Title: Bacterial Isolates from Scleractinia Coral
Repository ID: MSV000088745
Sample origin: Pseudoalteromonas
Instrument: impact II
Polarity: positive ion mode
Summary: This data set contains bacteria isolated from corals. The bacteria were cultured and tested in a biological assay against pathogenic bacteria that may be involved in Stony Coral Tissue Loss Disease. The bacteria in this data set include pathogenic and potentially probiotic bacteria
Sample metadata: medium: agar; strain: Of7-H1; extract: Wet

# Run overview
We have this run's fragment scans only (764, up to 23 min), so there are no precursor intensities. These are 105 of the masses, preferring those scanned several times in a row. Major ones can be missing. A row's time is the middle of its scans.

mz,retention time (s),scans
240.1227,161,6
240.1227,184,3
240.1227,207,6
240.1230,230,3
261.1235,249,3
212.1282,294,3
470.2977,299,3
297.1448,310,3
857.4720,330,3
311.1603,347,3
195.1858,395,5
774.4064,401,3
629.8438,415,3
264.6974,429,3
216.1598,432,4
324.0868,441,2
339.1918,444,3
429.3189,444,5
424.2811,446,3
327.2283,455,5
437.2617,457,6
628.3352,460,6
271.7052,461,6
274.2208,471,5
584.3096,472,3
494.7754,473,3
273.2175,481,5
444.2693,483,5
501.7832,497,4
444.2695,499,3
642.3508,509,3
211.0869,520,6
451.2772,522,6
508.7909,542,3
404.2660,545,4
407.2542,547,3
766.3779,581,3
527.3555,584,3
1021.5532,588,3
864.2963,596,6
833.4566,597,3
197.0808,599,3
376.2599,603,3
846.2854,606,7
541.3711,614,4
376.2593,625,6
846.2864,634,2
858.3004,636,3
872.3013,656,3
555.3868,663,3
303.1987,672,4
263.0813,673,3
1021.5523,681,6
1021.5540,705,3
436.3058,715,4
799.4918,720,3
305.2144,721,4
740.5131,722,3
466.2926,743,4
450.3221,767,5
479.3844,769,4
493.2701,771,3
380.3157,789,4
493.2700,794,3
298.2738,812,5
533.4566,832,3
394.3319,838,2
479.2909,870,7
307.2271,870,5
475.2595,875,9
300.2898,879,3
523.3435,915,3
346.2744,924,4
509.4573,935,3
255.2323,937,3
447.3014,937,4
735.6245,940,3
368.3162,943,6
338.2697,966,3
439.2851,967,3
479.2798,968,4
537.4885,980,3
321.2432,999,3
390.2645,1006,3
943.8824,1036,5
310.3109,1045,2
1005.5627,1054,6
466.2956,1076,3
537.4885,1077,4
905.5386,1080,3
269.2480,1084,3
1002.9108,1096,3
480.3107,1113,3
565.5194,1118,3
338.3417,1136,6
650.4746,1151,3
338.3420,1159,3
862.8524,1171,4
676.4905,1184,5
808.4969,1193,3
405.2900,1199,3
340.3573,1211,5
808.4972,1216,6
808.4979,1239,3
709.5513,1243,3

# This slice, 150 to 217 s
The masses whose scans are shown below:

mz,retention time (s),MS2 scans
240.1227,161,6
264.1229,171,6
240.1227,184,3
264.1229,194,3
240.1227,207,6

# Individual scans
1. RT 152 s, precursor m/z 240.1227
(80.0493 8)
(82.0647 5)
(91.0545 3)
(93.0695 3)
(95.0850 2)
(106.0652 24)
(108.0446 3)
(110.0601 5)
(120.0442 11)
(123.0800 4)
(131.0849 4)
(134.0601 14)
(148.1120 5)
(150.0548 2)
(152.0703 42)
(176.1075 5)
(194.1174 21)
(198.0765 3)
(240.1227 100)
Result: C12H18NO4+; most likely C12H17NO4 as [M+H]+. No structure assigned. (p = 0.95).
Possible structures for C12H17NO4 [M+H]+ (probability): CC1=C(C(=O)O)C(C(C)C)C(C(=O)O)=C(C)N1 (0.16); CCCC1C(C(=O)O)=C(C)NC(C)=C1C(=O)O (0.10); something else (0.74)
Peaks: m/z 80.0493 C5H6N+; m/z 82.0647 C5H8N+; m/z 91.0545 C7H7+; m/z 93.0695 C7H9+; m/z 95.0850 C7H11+; m/z 106.0652 C7H8N+; m/z 108.0446 C6H6NO+; m/z 110.0601 C6H8NO+; m/z 120.0442 C7H6NO+; m/z 123.0800 C8H11O+; m/z 131.0849 C10H11+; m/z 134.0601 C8H8NO+; m/z 148.1120 C10H14N+ (C2H4O4 lost); m/z 150.0548 C8H8NO2+ (C4H10O2 lost); m/z 152.0703 C8H10NO2+ (C4H8O2 lost); m/z 176.1075 C11H14NO+ (CH2O2 + H2O lost); m/z 194.1174 C11H16NO2+ (CH2O2 lost); m/z 198.0765 C9H12NO4+ (C3H6 lost); m/z 240.1227 C12H18NO4+ precursor

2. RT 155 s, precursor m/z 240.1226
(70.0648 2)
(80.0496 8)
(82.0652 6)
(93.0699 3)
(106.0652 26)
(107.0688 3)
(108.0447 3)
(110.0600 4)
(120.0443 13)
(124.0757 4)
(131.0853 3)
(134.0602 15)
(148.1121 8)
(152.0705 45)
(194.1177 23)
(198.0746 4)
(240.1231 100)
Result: C12H18NO4+; most likely C12H17NO4 as [M+H]+. No structure assigned. (p = 0.95).
Possible structures for C12H17NO4 [M+H]+ (probability): CC1=C(C(=O)O)C(C(C)C)C(C(=O)O)=C(C)N1 (0.16); CCCC1C(C(=O)O)=C(C)NC(C)=C1C(=O)O (0.10); something else (0.74)
Peaks: m/z 80.0496 C5H6N+; m/z 82.0652 C5H8N+; m/z 93.0699 C7H9+; m/z 106.0652 C7H8N+; m/z 108.0447 C6H6NO+; m/z 110.0600 C6H8NO+; m/z 120.0443 C7H6NO+; m/z 124.0757 C7H10NO+; m/z 131.0853 C10H11+; m/z 134.0602 C8H8NO+; m/z 148.1121 C10H14N+ (C2H4O4 lost); m/z 152.0705 C8H10NO2+ (C4H8O2 lost); m/z 194.1177 C11H16NO2+ (CH2O2 lost); m/z 240.1231 C12H18NO4+ precursor

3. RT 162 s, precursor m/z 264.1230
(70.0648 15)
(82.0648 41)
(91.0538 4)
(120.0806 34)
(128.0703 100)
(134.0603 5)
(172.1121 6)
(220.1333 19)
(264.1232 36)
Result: The ion is C14H18NO4+. (p = 0.99). Likely class: Carboxylic acids and derivatives.
Peaks: m/z 70.0648 C4H8N+; m/z 82.0648 C5H8N+; m/z 91.0538 C7H7+; m/z 120.0806 C8H10N+; m/z 128.0703 C6H10NO2+; m/z 134.0603 C8H8NO+; m/z 172.1121 C12H14N+ (C2H4O4 lost); m/z 220.1333 C13H18NO2+ (CO2 lost); m/z 264.1232 C14H18NO4+ precursor

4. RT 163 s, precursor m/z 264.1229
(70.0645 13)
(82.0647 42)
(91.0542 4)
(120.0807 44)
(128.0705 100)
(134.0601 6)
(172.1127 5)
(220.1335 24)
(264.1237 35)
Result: The ion is C14H18NO4+. (p = 0.99).
Peaks: m/z 70.0645 C4H8N+; m/z 82.0647 C5H8N+; m/z 91.0542 C7H7+; m/z 120.0807 C8H10N+; m/z 128.0705 C6H10NO2+; m/z 134.0601 C8H8NO+; m/z 172.1127 C12H14N+ (C2H4O4 lost); m/z 220.1335 C13H18NO2+ (CO2 lost); m/z 264.1237 C14H18NO4+ precursor

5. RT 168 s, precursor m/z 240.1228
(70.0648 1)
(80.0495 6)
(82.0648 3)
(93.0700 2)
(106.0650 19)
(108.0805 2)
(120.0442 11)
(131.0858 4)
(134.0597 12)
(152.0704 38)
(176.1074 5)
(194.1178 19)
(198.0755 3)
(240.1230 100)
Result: C12H18NO4+; most likely C12H17NO4 as [M+H]+. No structure assigned. (p = 0.96).
Possible structures for C12H17NO4 [M+H]+ (probability): CC1=C(C(=O)O)C(C(C)C)C(C(=O)O)=C(C)N1 (0.16); CCCC1C(C(=O)O)=C(C)NC(C)=C1C(=O)O (0.10); something else (0.74)
Peaks: m/z 80.0495 C5H6N+; m/z 82.0648 C5H8N+; m/z 93.0700 C7H9+; m/z 106.0650 C7H8N+; m/z 108.0805 C7H10N+; m/z 120.0442 C7H6NO+; m/z 131.0858 C10H11+; m/z 134.0597 C8H8NO+; m/z 152.0704 C8H10NO2+ (C4H8O2 lost); m/z 176.1074 C11H14NO+ (CH2O2 + H2O lost); m/z 194.1178 C11H16NO2+ (CH2O2 lost); m/z 198.0755 C9H12NO4+ (C3H6 lost); m/z 240.1230 C12H18NO4+ precursor

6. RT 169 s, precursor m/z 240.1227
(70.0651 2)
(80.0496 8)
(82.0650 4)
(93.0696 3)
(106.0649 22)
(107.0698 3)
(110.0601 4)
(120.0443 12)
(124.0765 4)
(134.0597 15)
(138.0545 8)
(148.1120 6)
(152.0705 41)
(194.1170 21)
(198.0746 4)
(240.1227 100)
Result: C12H18NO4+; most likely C12H17NO4 as [M+H]+. No structure assigned. (p = 0.96).
Possible structures for C12H17NO4 [M+H]+ (probability): CC1=C(C(=O)O)C(C(C)C)C(C(=O)O)=C(C)N1 (0.16); CCCC1C(C(=O)O)=C(C)NC(C)=C1C(=O)O (0.10); something else (0.74)
Peaks: m/z 70.0651 C4H8N+; m/z 80.0496 C5H6N+; m/z 82.0650 C5H8N+; m/z 93.0696 C7H9+; m/z 106.0649 C7H8N+; m/z 110.0601 C6H8NO+; m/z 120.0443 C7H6NO+; m/z 124.0765 C7H10NO+; m/z 134.0597 C8H8NO+; m/z 138.0545 C7H8NO2+; m/z 148.1120 C10H14N+ (C2H4O4 lost); m/z 152.0705 C8H10NO2+ (C4H8O2 lost); m/z 194.1170 C11H16NO2+ (CH2O2 lost); m/z 240.1227 C12H18NO4+ precursor

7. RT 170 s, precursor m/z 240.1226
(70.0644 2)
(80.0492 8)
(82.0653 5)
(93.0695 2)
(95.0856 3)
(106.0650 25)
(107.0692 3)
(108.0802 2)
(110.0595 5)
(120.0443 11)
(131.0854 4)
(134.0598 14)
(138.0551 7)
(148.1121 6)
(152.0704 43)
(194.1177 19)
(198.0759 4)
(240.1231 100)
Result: C12H18NO4+; most likely C12H17NO4 as [M+H]+. No structure assigned. (p = 0.96).
Possible structures for C12H17NO4 [M+H]+ (probability): CC1=C(C(=O)O)C(C(C)C)C(C(=O)O)=C(C)N1 (0.16); CCCC1C(C(=O)O)=C(C)NC(C)=C1C(=O)O (0.10); something else (0.74)
Peaks: m/z 80.0492 C5H6N+; m/z 82.0653 C5H8N+; m/z 93.0695 C7H9+; m/z 95.0856 C7H11+; m/z 106.0650 C7H8N+; m/z 108.0802 C7H10N+; m/z 110.0595 C6H8NO+; m/z 120.0443 C7H6NO+; m/z 131.0854 C10H11+; m/z 134.0598 C8H8NO+; m/z 138.0551 C7H8NO2+; m/z 148.1121 C10H14N+ (C2H4O4 lost); m/z 152.0704 C8H10NO2+ (C4H8O2 lost); m/z 194.1177 C11H16NO2+ (CH2O2 lost); m/z 198.0759 C9H12NO4+ (C3H6 lost); m/z 240.1231 C12H18NO4+ precursor

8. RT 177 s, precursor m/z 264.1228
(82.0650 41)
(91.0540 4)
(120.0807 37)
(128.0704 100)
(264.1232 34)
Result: C14H18NO4+; most likely C14H17NO4 as [M+H]+. No structure assigned. (p = 0.82).
Peaks: m/z 82.0650 C5H8N+; m/z 91.0540 C7H7+; m/z 120.0807 C8H10N+; m/z 128.0704 C6H10NO2+; m/z 264.1232 C14H18NO4+ precursor

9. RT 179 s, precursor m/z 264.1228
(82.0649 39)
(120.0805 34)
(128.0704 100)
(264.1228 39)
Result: C14H18NO4+; most likely C14H17NO4 as [M+H]+. No structure assigned. (p = 0.82).
Peaks: m/z 82.0649 C5H8N+; m/z 120.0805 C8H10N+; m/z 128.0704 C6H10NO2+; m/z 264.1228 C14H18NO4+ precursor

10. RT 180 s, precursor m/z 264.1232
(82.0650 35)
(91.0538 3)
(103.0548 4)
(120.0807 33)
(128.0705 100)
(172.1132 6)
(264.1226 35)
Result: C14H18NO4+; most likely C14H17NO4 as [M+H]+. No structure assigned. (p = 0.98). Likely class: Carboxylic acids and derivatives.
Possible structures for C14H17NO4 [M+H]+ (probability): O=C(O)C(CN1CCCC1C(=O)O)c1ccccc1 (in silico) (0.09); O=C(O)C1CCCN1C(Cc1ccccc1)C(=O)O (0.04); something else (0.87)
Peaks: m/z 82.0650 C5H8N+; m/z 120.0807 C8H10N+; m/z 128.0705 C6H10NO2+; m/z 264.1226 C14H18NO4+ precursor

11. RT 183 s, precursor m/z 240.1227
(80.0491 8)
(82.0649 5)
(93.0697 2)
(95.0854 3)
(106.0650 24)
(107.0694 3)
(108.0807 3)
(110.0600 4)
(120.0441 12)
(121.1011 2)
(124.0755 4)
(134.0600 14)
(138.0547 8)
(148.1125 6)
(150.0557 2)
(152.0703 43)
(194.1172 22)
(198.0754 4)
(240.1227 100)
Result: C12H18NO4+; most likely C12H17NO4 as [M+H]+. No structure assigned. (p = 0.95).
Possible structures for C12H17NO4 [M+H]+ (probability): CC1=C(C(=O)O)C(C(C)C)C(C(=O)O)=C(C)N1 (0.16); CCCC1C(C(=O)O)=C(C)NC(C)=C1C(=O)O (0.10); something else (0.74)
Peaks: m/z 80.0491 C5H6N+; m/z 82.0649 C5H8N+; m/z 93.0697 C7H9+; m/z 95.0854 C7H11+; m/z 106.0650 C7H8N+; m/z 108.0807 C7H10N+; m/z 110.0600 C6H8NO+; m/z 120.0441 C7H6NO+; m/z 121.1011 C9H13+; m/z 124.0755 C7H10NO+; m/z 134.0600 C8H8NO+; m/z 138.0547 C7H8NO2+; m/z 148.1125 C10H14N+ (C2H4O4 lost); m/z 152.0703 C8H10NO2+ (C4H8O2 lost); m/z 194.1172 C11H16NO2+ (CH2O2 lost); m/z 198.0754 C9H12NO4+ (C3H6 lost); m/z 240.1227 C12H18NO4+ precursor

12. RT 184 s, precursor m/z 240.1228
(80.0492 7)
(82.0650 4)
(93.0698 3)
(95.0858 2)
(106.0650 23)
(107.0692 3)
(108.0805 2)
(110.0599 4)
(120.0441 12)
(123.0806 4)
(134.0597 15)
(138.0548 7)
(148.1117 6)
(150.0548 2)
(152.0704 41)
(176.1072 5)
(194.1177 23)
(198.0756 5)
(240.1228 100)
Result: C12H18NO4+; most likely C12H17NO4 as [M+H]+. No structure assigned. (p = 0.96).
Possible structures for C12H17NO4 [M+H]+ (probability): CC1=C(C(=O)O)C(C(C)C)C(C(=O)O)=C(C)N1 (0.16); CCCC1C(C(=O)O)=C(C)NC(C)=C1C(=O)O (0.10); something else (0.74)
Peaks: m/z 80.0492 C5H6N+; m/z 82.0650 C5H8N+; m/z 93.0698 C7H9+; m/z 95.0858 C7H11+; m/z 106.0650 C7H8N+; m/z 108.0805 C7H10N+; m/z 110.0599 C6H8NO+; m/z 120.0441 C7H6NO+; m/z 123.0806 C8H11O+; m/z 134.0597 C8H8NO+; m/z 138.0548 C7H8NO2+; m/z 148.1117 C10H14N+ (C2H4O4 lost); m/z 150.0548 C8H8NO2+ (C4H10O2 lost); m/z 152.0704 C8H10NO2+ (C4H8O2 lost); m/z 176.1072 C11H14NO+ (CH2O2 + H2O lost); m/z 194.1177 C11H16NO2+ (CH2O2 lost); m/z 198.0756 C9H12NO4+ (C3H6 lost); m/z 240.1228 C12H18NO4+ precursor

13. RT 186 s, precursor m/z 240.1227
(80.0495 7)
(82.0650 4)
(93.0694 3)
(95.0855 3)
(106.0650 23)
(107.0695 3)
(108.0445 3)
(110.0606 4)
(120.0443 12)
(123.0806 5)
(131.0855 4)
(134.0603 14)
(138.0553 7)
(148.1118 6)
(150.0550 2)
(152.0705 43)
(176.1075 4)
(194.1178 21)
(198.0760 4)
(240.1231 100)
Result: C12H18NO4+; most likely C12H17NO4 as [M+H]+. No structure assigned. (p = 0.95).
Possible structures for C12H17NO4 [M+H]+ (probability): CC1=C(C(=O)O)C(C(C)C)C(C(=O)O)=C(C)N1 (0.16); CCCC1C(C(=O)O)=C(C)NC(C)=C1C(=O)O (0.10); something else (0.74)
Peaks: m/z 80.0495 C5H6N+; m/z 82.0650 C5H8N+; m/z 93.0694 C7H9+; m/z 95.0855 C7H11+; m/z 106.0650 C7H8N+; m/z 108.0445 C6H6NO+; m/z 110.0606 C6H8NO+; m/z 120.0443 C7H6NO+; m/z 123.0806 C8H11O+; m/z 131.0855 C10H11+; m/z 134.0603 C8H8NO+; m/z 138.0553 C7H8NO2+; m/z 148.1118 C10H14N+ (C2H4O4 lost); m/z 150.0550 C8H8NO2+ (C4H10O2 lost); m/z 152.0705 C8H10NO2+ (C4H8O2 lost); m/z 176.1075 C11H14NO+ (CH2O2 + H2O lost); m/z 194.1178 C11H16NO2+ (CH2O2 lost); m/z 198.0760 C9H12NO4+ (C3H6 lost); m/z 240.1231 C12H18NO4+ precursor

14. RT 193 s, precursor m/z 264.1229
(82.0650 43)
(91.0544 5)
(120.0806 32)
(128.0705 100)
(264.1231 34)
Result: C14H18NO4+; most likely C14H17NO4 as [M+H]+. No structure assigned. (p = 0.82).
Peaks: m/z 82.0650 C5H8N+; m/z 91.0544 C7H7+; m/z 120.0806 C8H10N+; m/z 128.0705 C6H10NO2+; m/z 264.1231 C14H18NO4+ precursor

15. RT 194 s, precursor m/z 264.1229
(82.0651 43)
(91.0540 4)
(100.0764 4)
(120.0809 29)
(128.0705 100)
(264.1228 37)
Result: C14H18NO4+; most likely C14H17NO4 as [M+H]+. No structure assigned. (p = 0.82).
Peaks: m/z 82.0651 C5H8N+; m/z 120.0809 C8H10N+; m/z 128.0705 C6H10NO2+; m/z 264.1228 C14H18NO4+ precursor

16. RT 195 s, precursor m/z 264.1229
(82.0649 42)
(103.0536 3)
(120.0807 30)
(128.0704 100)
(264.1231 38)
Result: C14H18NO4+; most likely C14H17NO4 as [M+H]+. No structure assigned. (p = 0.82).
Peaks: m/z 82.0649 C5H8N+; m/z 120.0807 C8H10N+; m/z 128.0704 C6H10NO2+; m/z 264.1231 C14H18NO4+ precursor

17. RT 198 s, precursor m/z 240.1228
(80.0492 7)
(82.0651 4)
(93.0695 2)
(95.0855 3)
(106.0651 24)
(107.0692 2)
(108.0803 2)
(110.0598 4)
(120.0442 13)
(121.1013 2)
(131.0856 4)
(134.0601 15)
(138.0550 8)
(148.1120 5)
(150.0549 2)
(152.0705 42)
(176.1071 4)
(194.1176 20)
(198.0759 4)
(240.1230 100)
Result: C12H18NO4+; most likely C12H17NO4 as [M+H]+. No structure assigned. (p = 0.96).
Possible structures for C12H17NO4 [M+H]+ (probability): CC1=C(C(=O)O)C(C(C)C)C(C(=O)O)=C(C)N1 (0.16); CCCC1C(C(=O)O)=C(C)NC(C)=C1C(=O)O (0.10); something else (0.74)
Peaks: m/z 80.0492 C5H6N+; m/z 82.0651 C5H8N+; m/z 93.0695 C7H9+; m/z 95.0855 C7H11+; m/z 106.0651 C7H8N+; m/z 108.0803 C7H10N+; m/z 110.0598 C6H8NO+; m/z 120.0442 C7H6NO+; m/z 121.1013 C9H13+; m/z 131.0856 C10H11+; m/z 134.0601 C8H8NO+; m/z 138.0550 C7H8NO2+; m/z 148.1120 C10H14N+ (C2H4O4 lost); m/z 150.0549 C8H8NO2+ (C4H10O2 lost); m/z 152.0705 C8H10NO2+ (C4H8O2 lost); m/z 176.1071 C11H14NO+ (CH2O2 + H2O lost); m/z 194.1176 C11H16NO2+ (CH2O2 lost); m/z 198.0759 C9H12NO4+ (C3H6 lost); m/z 240.1230 C12H18NO4+ precursor

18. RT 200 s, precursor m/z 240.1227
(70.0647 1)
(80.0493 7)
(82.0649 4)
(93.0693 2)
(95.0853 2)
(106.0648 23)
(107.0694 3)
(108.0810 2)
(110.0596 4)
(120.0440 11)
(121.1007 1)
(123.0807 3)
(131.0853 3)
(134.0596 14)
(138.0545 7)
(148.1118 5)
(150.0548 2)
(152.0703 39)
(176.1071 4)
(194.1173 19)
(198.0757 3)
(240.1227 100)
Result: C12H18NO4+; most likely C12H17NO4 as [M+H]+. No structure assigned. (p = 0.96).
Possible structures for C12H17NO4 [M+H]+ (probability): CC1=C(C(=O)O)C(C(C)C)C(C(=O)O)=C(C)N1 (0.16); CCCC1C(C(=O)O)=C(C)NC(C)=C1C(=O)O (0.10); something else (0.74)
Peaks: m/z 80.0493 C5H6N+; m/z 82.0649 C5H8N+; m/z 93.0693 C7H9+; m/z 95.0853 C7H11+; m/z 106.0648 C7H8N+; m/z 108.0810 C7H10N+; m/z 110.0596 C6H8NO+; m/z 120.0440 C7H6NO+; m/z 123.0807 C8H11O+; m/z 131.0853 C10H11+; m/z 134.0596 C8H8NO+; m/z 138.0545 C7H8NO2+; m/z 148.1118 C10H14N+ (C2H4O4 lost); m/z 152.0703 C8H10NO2+ (C4H8O2 lost); m/z 176.1071 C11H14NO+ (CH2O2 + H2O lost); m/z 194.1173 C11H16NO2+ (CH2O2 lost); m/z 198.0757 C9H12NO4+ (C3H6 lost); m/z 240.1227 C12H18NO4+ precursor

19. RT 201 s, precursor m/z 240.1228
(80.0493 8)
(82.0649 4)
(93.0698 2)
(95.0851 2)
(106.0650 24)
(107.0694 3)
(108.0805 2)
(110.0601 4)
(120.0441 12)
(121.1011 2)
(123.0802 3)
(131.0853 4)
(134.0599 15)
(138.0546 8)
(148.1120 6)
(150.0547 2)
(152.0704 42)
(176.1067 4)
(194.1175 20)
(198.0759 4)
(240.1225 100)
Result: C12H18NO4+; most likely C12H17NO4 as [M+H]+. No structure assigned. (p = 0.96).
Possible structures for C12H17NO4 [M+H]+ (probability): CC1=C(C(=O)O)C(C(C)C)C(C(=O)O)=C(C)N1 (0.16); CCCC1C(C(=O)O)=C(C)NC(C)=C1C(=O)O (0.10); something else (0.74)
Peaks: m/z 80.0493 C5H6N+; m/z 82.0649 C5H8N+; m/z 93.0698 C7H9+; m/z 95.0851 C7H11+; m/z 106.0650 C7H8N+; m/z 108.0805 C7H10N+; m/z 110.0601 C6H8NO+; m/z 120.0441 C7H6NO+; m/z 121.1011 C9H13+; m/z 123.0802 C8H11O+; m/z 131.0853 C10H11+; m/z 134.0599 C8H8NO+; m/z 138.0546 C7H8NO2+; m/z 148.1120 C10H14N+ (C2H4O4 lost); m/z 152.0704 C8H10NO2+ (C4H8O2 lost); m/z 176.1067 C11H14NO+ (CH2O2 + H2O lost); m/z 194.1175 C11H16NO2+ (CH2O2 lost); m/z 198.0759 C9H12NO4+ (C3H6 lost); m/z 240.1225 C12H18NO4+ precursor

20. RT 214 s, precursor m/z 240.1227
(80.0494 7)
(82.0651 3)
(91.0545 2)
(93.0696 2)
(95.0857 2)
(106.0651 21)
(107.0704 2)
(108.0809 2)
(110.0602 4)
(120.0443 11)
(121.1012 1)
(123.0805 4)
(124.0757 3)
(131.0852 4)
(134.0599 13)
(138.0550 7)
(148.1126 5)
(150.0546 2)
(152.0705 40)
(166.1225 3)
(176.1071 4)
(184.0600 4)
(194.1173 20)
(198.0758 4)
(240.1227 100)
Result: C12H18NO4+; most likely C12H17NO4 as [M+H]+. No structure assigned. (p = 0.95).
Possible structures for C12H17NO4 [M+H]+ (probability): CC1=C(C(=O)O)C(C(C)C)C(C(=O)O)=C(C)N1 (0.16); CCCC1C(C(=O)O)=C(C)NC(C)=C1C(=O)O (0.10); something else (0.74)
Peaks: m/z 80.0494 C5H6N+; m/z 82.0651 C5H8N+; m/z 91.0545 C7H7+; m/z 93.0696 C7H9+; m/z 95.0857 C7H11+; m/z 106.0651 C7H8N+; m/z 108.0809 C7H10N+; m/z 110.0602 C6H8NO+; m/z 120.0443 C7H6NO+; m/z 123.0805 C8H11O+; m/z 124.0757 C7H10NO+; m/z 131.0852 C10H11+; m/z 134.0599 C8H8NO+; m/z 138.0550 C7H8NO2+; m/z 148.1126 C10H14N+ (C2H4O4 lost); m/z 150.0546 C8H8NO2+ (C4H10O2 lost); m/z 152.0705 C8H10NO2+ (C4H8O2 lost); m/z 166.1225 C10H16NO+ (C2H2O3 lost); m/z 176.1071 C11H14NO+ (CH2O2 + H2O lost); m/z 184.0600 C8H10NO4+ (C4H8 lost); m/z 194.1173 C11H16NO2+ (CH2O2 lost); m/z 198.0758 C9H12NO4+ (C3H6 lost); m/z 240.1227 C12H18NO4+ precursor

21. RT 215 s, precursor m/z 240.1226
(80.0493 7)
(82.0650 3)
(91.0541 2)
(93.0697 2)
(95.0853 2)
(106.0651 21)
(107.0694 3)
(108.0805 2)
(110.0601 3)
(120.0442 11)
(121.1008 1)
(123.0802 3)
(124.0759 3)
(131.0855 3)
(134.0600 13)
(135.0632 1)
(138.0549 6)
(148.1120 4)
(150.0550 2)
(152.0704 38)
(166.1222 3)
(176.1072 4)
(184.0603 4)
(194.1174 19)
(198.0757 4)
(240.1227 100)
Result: C12H18NO4+; most likely C12H17NO4 as [M+H]+. No structure assigned. (p = 0.95).
Possible structures for C12H17NO4 [M+H]+ (probability): CC1=C(C(=O)O)C(C(C)C)C(C(=O)O)=C(C)N1 (0.15); CCCC1C(C(=O)O)=C(C)NC(C)=C1C(=O)O (0.10); something else (0.75)
Peaks: m/z 80.0493 C5H6N+; m/z 82.0650 C5H8N+; m/z 91.0541 C7H7+; m/z 93.0697 C7H9+; m/z 95.0853 C7H11+; m/z 106.0651 C7H8N+; m/z 108.0805 C7H10N+; m/z 110.0601 C6H8NO+; m/z 120.0442 C7H6NO+; m/z 123.0802 C8H11O+; m/z 124.0759 C7H10NO+; m/z 131.0855 C10H11+; m/z 134.0600 C8H8NO+; m/z 138.0549 C7H8NO2+; m/z 148.1120 C10H14N+ (C2H4O4 lost); m/z 150.0550 C8H8NO2+ (C4H10O2 lost); m/z 152.0704 C8H10NO2+ (C4H8O2 lost); m/z 166.1222 C10H16NO+ (C2H2O3 lost); m/z 176.1072 C11H14NO+ (CH2O2 + H2O lost); m/z 184.0603 C8H10NO4+ (C4H8 lost); m/z 194.1174 C11H16NO2+ (CH2O2 lost); m/z 198.0757 C9H12NO4+ (C3H6 lost); m/z 240.1227 C12H18NO4+ precursor

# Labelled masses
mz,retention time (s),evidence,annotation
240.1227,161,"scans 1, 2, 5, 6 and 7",probably C12H17NO4 [M+H]+
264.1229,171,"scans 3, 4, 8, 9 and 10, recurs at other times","probably C14H17NO4 [M+H]+ (perhaps background, or a peak's tail)"
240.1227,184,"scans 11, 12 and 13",probably C12H17NO4 [M+H]+
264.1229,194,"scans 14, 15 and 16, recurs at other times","probably C14H17NO4 [M+H]+ (perhaps background, or a peak's tail)"
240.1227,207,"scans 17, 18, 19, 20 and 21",probably C12H17NO4 [M+H]+